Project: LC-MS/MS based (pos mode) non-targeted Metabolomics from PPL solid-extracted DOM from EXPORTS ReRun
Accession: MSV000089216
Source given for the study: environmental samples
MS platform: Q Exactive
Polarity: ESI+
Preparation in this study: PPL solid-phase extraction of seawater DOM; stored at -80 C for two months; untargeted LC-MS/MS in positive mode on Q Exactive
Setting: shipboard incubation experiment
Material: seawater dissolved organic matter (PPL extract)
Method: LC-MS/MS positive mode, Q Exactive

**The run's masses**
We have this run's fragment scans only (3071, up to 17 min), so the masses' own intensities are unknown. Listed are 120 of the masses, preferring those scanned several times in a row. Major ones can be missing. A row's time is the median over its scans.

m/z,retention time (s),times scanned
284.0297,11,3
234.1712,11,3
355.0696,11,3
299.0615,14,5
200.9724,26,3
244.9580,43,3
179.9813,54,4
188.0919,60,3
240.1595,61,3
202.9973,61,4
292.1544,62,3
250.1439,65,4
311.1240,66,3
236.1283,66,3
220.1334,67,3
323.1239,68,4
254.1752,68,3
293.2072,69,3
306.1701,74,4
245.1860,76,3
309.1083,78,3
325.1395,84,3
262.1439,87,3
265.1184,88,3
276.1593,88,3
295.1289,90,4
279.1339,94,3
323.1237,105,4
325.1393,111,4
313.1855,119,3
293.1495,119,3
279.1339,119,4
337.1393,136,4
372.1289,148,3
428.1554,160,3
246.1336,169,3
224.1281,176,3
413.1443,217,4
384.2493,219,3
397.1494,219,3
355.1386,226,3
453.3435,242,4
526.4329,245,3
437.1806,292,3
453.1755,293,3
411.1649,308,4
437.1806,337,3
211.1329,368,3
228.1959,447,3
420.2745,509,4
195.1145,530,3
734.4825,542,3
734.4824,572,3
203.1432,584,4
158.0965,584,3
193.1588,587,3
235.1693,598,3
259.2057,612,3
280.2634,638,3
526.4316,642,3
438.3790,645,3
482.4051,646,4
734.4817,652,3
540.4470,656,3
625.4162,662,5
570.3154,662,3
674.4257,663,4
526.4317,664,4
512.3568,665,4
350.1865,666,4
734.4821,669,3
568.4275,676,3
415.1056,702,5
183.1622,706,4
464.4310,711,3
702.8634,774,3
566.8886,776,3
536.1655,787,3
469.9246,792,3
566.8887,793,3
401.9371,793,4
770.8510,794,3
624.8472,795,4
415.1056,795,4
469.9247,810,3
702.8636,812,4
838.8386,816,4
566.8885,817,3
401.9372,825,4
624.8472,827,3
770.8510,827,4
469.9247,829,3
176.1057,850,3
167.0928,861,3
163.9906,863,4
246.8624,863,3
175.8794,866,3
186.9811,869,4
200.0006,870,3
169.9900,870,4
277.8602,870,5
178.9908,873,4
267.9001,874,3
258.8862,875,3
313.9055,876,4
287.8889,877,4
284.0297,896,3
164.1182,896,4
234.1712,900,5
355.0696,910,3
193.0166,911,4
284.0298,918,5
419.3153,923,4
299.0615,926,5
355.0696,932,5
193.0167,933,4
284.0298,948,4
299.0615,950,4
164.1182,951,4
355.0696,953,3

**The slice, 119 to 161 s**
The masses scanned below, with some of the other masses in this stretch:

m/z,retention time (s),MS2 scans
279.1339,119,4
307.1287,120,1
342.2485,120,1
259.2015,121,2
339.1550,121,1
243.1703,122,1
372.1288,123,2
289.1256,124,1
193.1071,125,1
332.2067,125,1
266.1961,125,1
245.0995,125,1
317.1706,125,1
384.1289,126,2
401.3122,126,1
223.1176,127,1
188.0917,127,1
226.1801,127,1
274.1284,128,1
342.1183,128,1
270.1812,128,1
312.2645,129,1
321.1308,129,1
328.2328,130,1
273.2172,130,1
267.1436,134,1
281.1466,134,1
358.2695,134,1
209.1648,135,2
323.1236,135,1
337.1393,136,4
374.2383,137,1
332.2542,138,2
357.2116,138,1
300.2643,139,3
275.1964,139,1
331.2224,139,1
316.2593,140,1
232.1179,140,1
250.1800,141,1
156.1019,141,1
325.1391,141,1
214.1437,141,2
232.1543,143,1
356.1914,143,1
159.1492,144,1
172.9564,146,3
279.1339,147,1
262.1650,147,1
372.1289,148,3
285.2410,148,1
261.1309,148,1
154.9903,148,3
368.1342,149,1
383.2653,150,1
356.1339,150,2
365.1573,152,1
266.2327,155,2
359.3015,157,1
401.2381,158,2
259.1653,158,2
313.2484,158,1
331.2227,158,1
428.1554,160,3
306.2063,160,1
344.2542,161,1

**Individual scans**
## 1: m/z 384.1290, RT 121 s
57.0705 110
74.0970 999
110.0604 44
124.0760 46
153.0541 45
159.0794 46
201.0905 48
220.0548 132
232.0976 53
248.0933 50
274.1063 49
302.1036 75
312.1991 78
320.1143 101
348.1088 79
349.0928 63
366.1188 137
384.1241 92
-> Best ion formula, uncertain: C17H22NO9+. A better scan would help confirm this. Estimated probability 0.83.
Fragment ions: 57.0705: C4H9+; 74.0970: C4H12N+; 110.0604: C6H8NO+; 124.0760: C7H10NO+; 153.0541: C8H9O3+; 232.0976: C13H14NO3+ (C4H8O6 lost); 248.0933: C13H14NO4+ (C4H8O5 lost); 302.1036: C16H16NO5+; 320.1143: C16H18NO6+ (CH2O2 + H2O lost); 348.1088: C17H18NO7+ (2 H2O lost); 349.0928: C17H17O8+ (H2O + NH3 lost); 366.1188: C17H20NO8+ (H2O lost)

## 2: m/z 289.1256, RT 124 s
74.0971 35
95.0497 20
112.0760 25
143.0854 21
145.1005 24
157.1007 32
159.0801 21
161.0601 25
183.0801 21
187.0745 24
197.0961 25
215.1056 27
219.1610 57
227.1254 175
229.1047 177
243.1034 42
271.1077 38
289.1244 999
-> Precursor loses C2H4O2 to 229.1047. Small ions: 112.0760 C6H10NO+, 95.0497 C6H7O+, 74.0971 C4H12N+.

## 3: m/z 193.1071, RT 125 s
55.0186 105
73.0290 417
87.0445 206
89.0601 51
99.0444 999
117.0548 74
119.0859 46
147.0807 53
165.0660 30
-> C8H17O5+; most likely C8H16O5 as [M+H]+. No structure assigned. Estimated probability 0.98.
Fragment ions: 55.0186: C3H3O+; 73.0290: C3H5O2+ (C5H12O3 lost); 87.0445: C4H7O2+ (C4H10O3 lost); 89.0601: C4H9O2+ (C4H8O3 lost); 99.0444: C5H7O2+; 117.0548: C5H9O3+ (C3H8O2 lost)

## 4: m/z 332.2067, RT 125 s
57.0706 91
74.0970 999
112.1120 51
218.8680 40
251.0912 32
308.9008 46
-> Candidate ion formulas, none certain: C16H30NO6+ 0.61. If C16H30NO6+: fragment formulas: 112.1120 C7H14N+, 74.0970 C4H12N+, 57.0706 C4H9+.

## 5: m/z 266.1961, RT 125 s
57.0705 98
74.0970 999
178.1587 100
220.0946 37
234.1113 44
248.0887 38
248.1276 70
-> Best ion formula, uncertain: C12H28NO5+. The call may need more than this one scan. Estimated probability 0.79.
Fragment ions: 57.0705: C4H9+

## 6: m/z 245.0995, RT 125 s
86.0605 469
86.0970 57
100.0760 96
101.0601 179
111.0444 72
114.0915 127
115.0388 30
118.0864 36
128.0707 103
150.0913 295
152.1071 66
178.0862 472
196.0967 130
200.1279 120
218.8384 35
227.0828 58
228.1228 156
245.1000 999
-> Small ions: 152.1071 C9H14NO+, 150.0913 C9H12NO+, 128.0707 C6H10NO2+, 114.0915 C6H12NO+, 101.0601 C5H9O2+, 100.0760 C5H10NO+, 86.0970 C5H12N+, 86.0605 C4H8NO+.

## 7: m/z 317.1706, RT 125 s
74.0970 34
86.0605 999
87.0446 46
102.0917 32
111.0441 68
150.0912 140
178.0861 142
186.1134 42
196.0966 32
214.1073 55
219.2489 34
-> Tentatively 4-{5-[(3-carboxypropyl)carbamoyl]pentanamido}butanoic acid, O=C(O)CCCNC(=O)CCCCC(=O)NCCCC(=O)O (C14H24N2O6, [M+H]+). Estimated probability 0.55. Class: Carboxylic acids and derivatives.
Fragment ions: 86.0605: C4H8NO+; 87.0446: C4H7O2+; 111.0441: C6H7O2+; 150.0912: C9H12NO+ (C5H13NO5 lost); 186.1134: C9H16NO3+ (C5H9NO3 lost); 214.1073: C10H16NO4+ (C4H9NO2 lost)
Chance of each structure for C14H24N2O6 [M+H]+: 4-{5-[(3-carboxypropyl)carbamoyl]pentanamido}butanoic acid, O=C(O)CCCNC(=O)CCCCC(=O)NCCCC(=O)O: 0.55; not listed: 0.45

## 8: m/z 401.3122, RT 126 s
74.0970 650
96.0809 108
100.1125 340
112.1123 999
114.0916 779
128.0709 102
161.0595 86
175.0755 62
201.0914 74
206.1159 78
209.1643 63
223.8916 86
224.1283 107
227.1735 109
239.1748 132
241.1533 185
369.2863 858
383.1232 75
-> C20H41N4O4+; most likely C20H40N4O4 as [M+H]+. No structure assigned. A better scan would help confirm this. Estimated probability 0.81.
Fragment ions: 74.0970: C4H12N+; 96.0809: C6H10N+; 100.1125: C6H14N+; 112.1123: C7H14N+; 114.0916: C6H12NO+; 128.0709: C6H10NO2+; 161.0595: C10H9O2+; 175.0755: C11H11O2+; 201.0914: C13H13O2+; 369.2863: C19H37N4O3+ (CH4O lost)

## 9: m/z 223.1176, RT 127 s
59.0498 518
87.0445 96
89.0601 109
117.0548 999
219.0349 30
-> C9H19O6+; most likely C9H18O6 as [M+H]+. No structure assigned. Estimated probability 0.96. Class: Carboxylic acids and derivatives.
Fragment ions: 59.0498: C3H7O+ (C6H12O5 lost); 87.0445: C4H7O2+ (C5H12O4 lost); 89.0601: C4H9O2+ (C5H10O4 lost); 117.0548: C5H9O3+ (C4H10O3 lost)
Chance of each structure for C9H18O6 [M+H]+: methyl 2-[2-[2-(2-hydroxyethoxy)ethoxy]ethoxy]acetate, COC(=O)COCCOCCOCCO: 0.22; 2-[2-(2-hydroxyethoxy)ethoxy]ethyl 2-methoxyacetate, COCC(=O)OCCOCCOCCO: 0.12; not listed: 0.66

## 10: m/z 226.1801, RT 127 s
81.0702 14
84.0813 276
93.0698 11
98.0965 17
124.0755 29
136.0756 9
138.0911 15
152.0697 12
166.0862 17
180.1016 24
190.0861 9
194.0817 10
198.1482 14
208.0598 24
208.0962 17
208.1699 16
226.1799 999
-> Best ion formula, uncertain: C13H24NO2+. Estimated probability 0.84.
Fragment ions: 81.0702: C6H9+ (C7H15NO2 lost); 84.0813: C5H10N+ (C8H14O2 lost); 93.0698: C7H9+ (C6H15NO2 lost); 98.0965: C6H12N+ (C7H12O2 lost); 124.0755: C7H10NO+ (C6H14O lost); 138.0911: C8H12NO+ (C5H12O lost); 208.1699: C13H22NO+ (H2O lost); 226.1799: C13H24NO2+ (precursor)

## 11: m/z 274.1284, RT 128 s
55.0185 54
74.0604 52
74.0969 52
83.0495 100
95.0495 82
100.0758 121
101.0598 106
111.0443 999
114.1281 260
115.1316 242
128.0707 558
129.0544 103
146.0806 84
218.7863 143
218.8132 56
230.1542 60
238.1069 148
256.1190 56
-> C12H20NO6+; most likely C12H19NO6 as [M+H]+. No structure assigned. Estimated probability 0.91.
Fragment ions: 55.0185: C3H3O+; 74.0604: C3H8NO+; 74.0969: C4H12N+; 83.0495: C5H7O+ (C7H13NO5 lost); 95.0495: C6H7O+ (C6H13NO5 lost); 100.0758: C5H10NO+ (C7H10O5 lost); 101.0598: C5H9O2+ (C7H11NO4 lost); 111.0443: C6H7O2+ (C6H13NO4 lost); 114.1281: C7H16N+ (C5H4O6 lost); 128.0707: C6H10NO2+ (C6H10O4 lost); 129.0544: C6H9O3+ (C6H11NO3 lost); 146.0806: C6H12NO3+ (C6H8O3 lost); 256.1190: C12H18NO5+ (H2O lost)

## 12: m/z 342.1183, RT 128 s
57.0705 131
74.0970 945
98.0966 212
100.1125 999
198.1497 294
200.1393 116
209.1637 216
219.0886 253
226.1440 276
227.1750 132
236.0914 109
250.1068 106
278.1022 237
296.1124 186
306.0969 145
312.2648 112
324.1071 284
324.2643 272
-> C15H20NO8+; most likely C15H19NO8 as [M+H]+. No structure assigned. Estimated probability 0.86.
Fragment ions: 57.0705: C4H9+; 74.0970: C4H12N+; 98.0966: C6H12N+; 100.1125: C6H14N+; 219.0886: C12H13NO3+•; 226.1440: C12H20NO3+ (C3O5 lost); 278.1022: C14H16NO5+ (CH2O2 + H2O lost)

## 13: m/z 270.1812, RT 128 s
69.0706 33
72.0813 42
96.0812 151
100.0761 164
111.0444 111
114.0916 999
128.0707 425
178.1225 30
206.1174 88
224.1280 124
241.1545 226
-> Ion formula C13H24N3O3+; adduct and structure open. Another ion of the same compound would help confirm this. Estimated probability 0.97.
Fragment ions: 72.0813: C4H10N+ (C9H14N2O3 lost); 96.0812: C6H10N+ (C7H14N2O3 lost); 100.0761: C5H10NO+ (C8H14N2O2 lost); 111.0444: C6H7O2+ (C7H17N3O lost); 114.0916: C6H12NO+ (C7H12N2O2 lost); 128.0707: C6H10NO2+ (C7H14N2O lost); 206.1174: C12H16NO2+; 224.1280: C12H18NO3+ (CH6N2 lost); 241.1545: C12H21N2O3+ (CH3N lost)

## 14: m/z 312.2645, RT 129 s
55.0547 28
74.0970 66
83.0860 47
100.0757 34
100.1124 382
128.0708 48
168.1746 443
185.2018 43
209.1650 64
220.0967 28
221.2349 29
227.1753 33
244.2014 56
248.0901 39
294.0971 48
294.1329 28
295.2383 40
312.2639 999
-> Best ion formula, uncertain: C17H34N3O2+. Estimated probability 0.82.
Fragment ions: 55.0547: C4H7+; 74.0970: C4H12N+; 83.0860: C6H11+; 100.0757: C5H10NO+; 100.1124: C6H14N+; 128.0708: C6H10NO2+ (C11H24N2 lost); 168.1746: C11H22N+ (C6H12N2O2 lost); 185.2018: C11H25N2+ (C6H9NO2 lost); 209.1650: C12H21N2O+ (C5H13NO lost); 227.1753: C12H23N2O2+ (C5H11N lost); 295.2383: C17H31N2O2+ (NH3 lost); 312.2639: C17H34N3O2+ (precursor)

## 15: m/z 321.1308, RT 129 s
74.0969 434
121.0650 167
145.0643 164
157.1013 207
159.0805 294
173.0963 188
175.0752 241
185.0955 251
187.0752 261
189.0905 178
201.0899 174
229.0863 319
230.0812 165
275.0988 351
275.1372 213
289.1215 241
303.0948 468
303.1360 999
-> Small ions: 159.0805 C11H11O+, 157.1013 C12H13+, 121.0650 C8H9O+, 74.0969 C4H12N+.

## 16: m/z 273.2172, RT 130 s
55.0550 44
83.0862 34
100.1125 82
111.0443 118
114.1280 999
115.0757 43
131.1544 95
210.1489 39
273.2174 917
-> C14H29N2O3+; most likely C14H28N2O3 as [M+H]+. No structure assigned. Estimated probability 0.98. Class: Fatty Acyls.
Fragment ions: 55.0550: C4H7+; 100.1125: C6H14N+ (C8H15NO3 lost); 111.0443: C6H7O2+; 114.1280: C7H16N+ (C7H13NO3 lost); 115.0757: C6H11O2+ (C8H18N2O lost); 131.1544: C7H19N2+ (C7H10O3 lost); 273.2174: C14H29N2O3+ (precursor)
Chance of each structure for C14H28N2O3 [M+H]+: CNCCCCCCNC(=O)CCCCCC(=O)O (in silico): 0.14; not listed: 0.86

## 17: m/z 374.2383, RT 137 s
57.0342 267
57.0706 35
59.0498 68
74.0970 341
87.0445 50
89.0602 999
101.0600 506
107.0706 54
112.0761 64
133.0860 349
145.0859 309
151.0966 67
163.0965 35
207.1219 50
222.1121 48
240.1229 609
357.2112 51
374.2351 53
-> Ion formula C15H36NO9+; adduct and structure open. Estimated probability 1.00. Class: Glycerolipids.
Fragment ions: 57.0342: C3H5O+; 59.0498: C3H7O+; 87.0445: C4H7O2+; 89.0602: C4H9O2+; 101.0600: C5H9O2+; 107.0706: C4H11O3+; 133.0860: C6H13O3+; 145.0859: C7H13O3+; 151.0966: C6H15O4+; 374.2351: C15H36NO9+ (precursor)

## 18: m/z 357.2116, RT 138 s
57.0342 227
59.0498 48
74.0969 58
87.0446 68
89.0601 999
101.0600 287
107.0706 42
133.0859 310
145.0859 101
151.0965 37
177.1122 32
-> C15H33O9+; most likely C15H32O9 as [M+H]+. No structure assigned. Estimated probability 0.98. Class: Glycerolipids.
Fragment ions: 57.0342: C3H5O+; 59.0498: C3H7O+; 87.0446: C4H7O2+; 89.0601: C4H9O2+; 101.0600: C5H9O2+; 107.0706: C4H11O3+; 133.0859: C6H13O3+; 145.0859: C7H13O3+
Chance of each structure for C15H32O9 [M+H]+: 1,3-bis[2-[2-(2-hydroxyethoxy)ethoxy]ethoxy]propan-2-ol, OCCOCCOCCOCC(O)COCCOCCOCCO: 0.16; not listed: 0.84

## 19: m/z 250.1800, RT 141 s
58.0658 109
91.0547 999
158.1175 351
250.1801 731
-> C15H24NO2+; most likely C15H24NO2 as [M]+. No structure assigned. Estimated probability 0.91.
Fragment ions: 58.0658: C3H8N+ (C12H16O2 lost); 91.0547: C7H7+ (C8H17NO2 lost); 158.1175: C8H16NO2+ (C7H8 lost); 250.1801: C15H24NO2+ (precursor)
Chance of each structure for C15H24NO2 [M]+: C[N+](C)(CCCCCC(=O)O)Cc1ccccc1 (in silico): 0.23; not listed: 0.77

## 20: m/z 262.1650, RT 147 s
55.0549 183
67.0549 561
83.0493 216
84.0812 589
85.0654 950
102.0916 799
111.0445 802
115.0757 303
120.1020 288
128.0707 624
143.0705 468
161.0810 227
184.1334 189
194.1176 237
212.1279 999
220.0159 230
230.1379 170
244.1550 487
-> C12H24NO5+; most likely C12H23NO5 as [M+H]+. No structure assigned. Estimated probability 0.92.
Fragment ions: 55.0549: C4H7+; 67.0549: C5H7+ (C7H17NO5 lost); 83.0493: C5H7O+ (C7H17NO4 lost); 84.0812: C5H10N+ (C7H14O5 lost); 85.0654: C5H9O+ (C7H15NO4 lost); 102.0916: C5H12NO+ (C7H12O4 lost); 111.0445: C6H7O2+; 115.0757: C6H11O2+ (C6H13NO3 lost); 120.1020: C5H14NO2+ (C7H10O3 lost); 128.0707: C6H10NO2+ (C6H14O3 lost); 143.0705: C7H11O3+ (C5H13NO2 lost); 161.0810: C7H13O4+ (C5H11NO lost); 184.1334: C10H18NO2+ (C2H6O3 lost); 194.1176: C11H16NO2+; 212.1279: C11H18NO3+; 244.1550: C12H22NO4+ (H2O lost)

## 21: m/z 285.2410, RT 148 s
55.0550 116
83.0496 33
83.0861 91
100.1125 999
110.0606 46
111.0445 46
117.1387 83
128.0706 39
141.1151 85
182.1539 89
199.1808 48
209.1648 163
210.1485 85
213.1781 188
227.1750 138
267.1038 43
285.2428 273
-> Small ions: 83.0861 C6H11+.

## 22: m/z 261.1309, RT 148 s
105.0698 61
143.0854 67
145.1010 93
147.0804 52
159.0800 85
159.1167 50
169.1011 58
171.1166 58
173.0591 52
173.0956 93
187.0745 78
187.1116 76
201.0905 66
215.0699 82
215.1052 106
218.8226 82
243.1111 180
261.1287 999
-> Small ions: 147.0804 C10H11O+, 105.0698 C8H9+.

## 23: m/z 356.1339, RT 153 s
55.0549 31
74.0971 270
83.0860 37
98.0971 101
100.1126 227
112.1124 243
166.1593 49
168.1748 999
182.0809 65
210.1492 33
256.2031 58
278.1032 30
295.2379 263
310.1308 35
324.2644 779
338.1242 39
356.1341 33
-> Best ion formula, uncertain: C16H22NO8+.

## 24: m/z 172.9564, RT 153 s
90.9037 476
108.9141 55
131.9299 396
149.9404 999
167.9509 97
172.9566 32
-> Reads as inorganic or metal-containing ion. Estimated probability 0.80.

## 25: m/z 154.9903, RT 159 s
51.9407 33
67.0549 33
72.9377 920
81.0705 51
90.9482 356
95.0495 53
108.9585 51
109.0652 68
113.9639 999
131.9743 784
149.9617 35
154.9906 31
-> Reads as inorganic or metal-containing ion. Estimated probability 0.80.

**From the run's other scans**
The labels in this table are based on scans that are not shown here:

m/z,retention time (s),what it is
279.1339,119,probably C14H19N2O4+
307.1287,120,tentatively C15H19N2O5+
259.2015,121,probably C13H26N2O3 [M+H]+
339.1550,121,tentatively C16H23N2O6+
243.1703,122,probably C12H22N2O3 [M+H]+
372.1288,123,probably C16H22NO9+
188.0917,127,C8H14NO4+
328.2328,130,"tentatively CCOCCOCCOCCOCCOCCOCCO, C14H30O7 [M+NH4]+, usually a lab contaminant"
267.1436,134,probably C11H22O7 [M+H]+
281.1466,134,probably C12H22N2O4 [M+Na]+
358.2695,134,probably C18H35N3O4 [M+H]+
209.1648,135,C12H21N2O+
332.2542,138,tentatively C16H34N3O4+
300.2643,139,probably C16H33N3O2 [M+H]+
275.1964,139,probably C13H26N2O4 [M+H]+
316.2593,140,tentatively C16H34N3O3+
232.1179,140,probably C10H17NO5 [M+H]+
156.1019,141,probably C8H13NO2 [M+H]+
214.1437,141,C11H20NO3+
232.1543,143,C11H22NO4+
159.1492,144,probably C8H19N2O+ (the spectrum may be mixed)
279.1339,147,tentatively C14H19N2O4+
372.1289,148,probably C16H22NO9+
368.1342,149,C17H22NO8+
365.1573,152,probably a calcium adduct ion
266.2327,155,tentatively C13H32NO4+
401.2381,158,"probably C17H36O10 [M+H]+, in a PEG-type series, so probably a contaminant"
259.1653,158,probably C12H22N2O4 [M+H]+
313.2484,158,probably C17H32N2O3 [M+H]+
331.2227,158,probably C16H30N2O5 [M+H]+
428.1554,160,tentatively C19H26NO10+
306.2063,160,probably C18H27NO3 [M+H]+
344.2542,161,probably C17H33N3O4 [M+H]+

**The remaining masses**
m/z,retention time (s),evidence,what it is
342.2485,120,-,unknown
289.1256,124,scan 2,unknown
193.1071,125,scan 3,probably C8H16O5 [M+H]+
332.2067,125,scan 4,unknown
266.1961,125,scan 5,tentatively C12H28NO5+
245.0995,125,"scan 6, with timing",probably [M+Na]+ of the molecule that gives 223.1176 (C9H18O6)
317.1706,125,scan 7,"tentatively 4-{5-[(3-carboxypropyl)carbamoyl]pentanamido}butanoic acid, C14H24N2O6 [M+H]+"
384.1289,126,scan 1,tentatively C17H22NO9+
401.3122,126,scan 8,probably C20H40N4O4 [M+H]+
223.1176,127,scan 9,probably C9H18O6 [M+H]+
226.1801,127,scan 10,tentatively C13H24NO2+
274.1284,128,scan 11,probably C12H19NO6 [M+H]+
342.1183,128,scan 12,probably C15H19NO8 [M+H]+
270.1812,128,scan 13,probably C13H24N3O3+
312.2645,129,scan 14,tentatively C17H34N3O2+
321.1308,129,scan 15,unknown
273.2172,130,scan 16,probably C14H28N2O3 [M+H]+
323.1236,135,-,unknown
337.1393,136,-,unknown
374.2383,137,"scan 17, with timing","probably [M+NH4]+ of the molecule that gives 357.2116 (C15H32O9), in a PEG-type series, so probably a contaminant"
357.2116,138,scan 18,"probably C15H32O9 [M+H]+, in a PEG-type series, so probably a contaminant"
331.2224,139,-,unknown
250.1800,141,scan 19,probably C15H24NO2 [M]+
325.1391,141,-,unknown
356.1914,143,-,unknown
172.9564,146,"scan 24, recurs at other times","probably an inorganic or metal-containing ion (perhaps background, or a peak's tail)"
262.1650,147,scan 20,probably C12H23NO5 [M+H]+
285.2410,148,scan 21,unknown
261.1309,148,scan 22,unknown
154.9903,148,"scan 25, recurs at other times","probably an inorganic or metal-containing ion (perhaps background, or a peak's tail)"
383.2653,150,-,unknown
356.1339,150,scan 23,tentatively C16H22NO8+
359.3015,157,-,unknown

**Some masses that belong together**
- At 127 s, 2 masses probably come from one molecule, C9H18O6: 223.1176 [M+H]+ and 245.0995 [M+Na]+.
- At 138 s, 2 masses probably come from one molecule, C15H32O9, in a PEG-type series, so probably a contaminant: 357.2116 [M+H]+ and 374.2383 [M+NH4]+.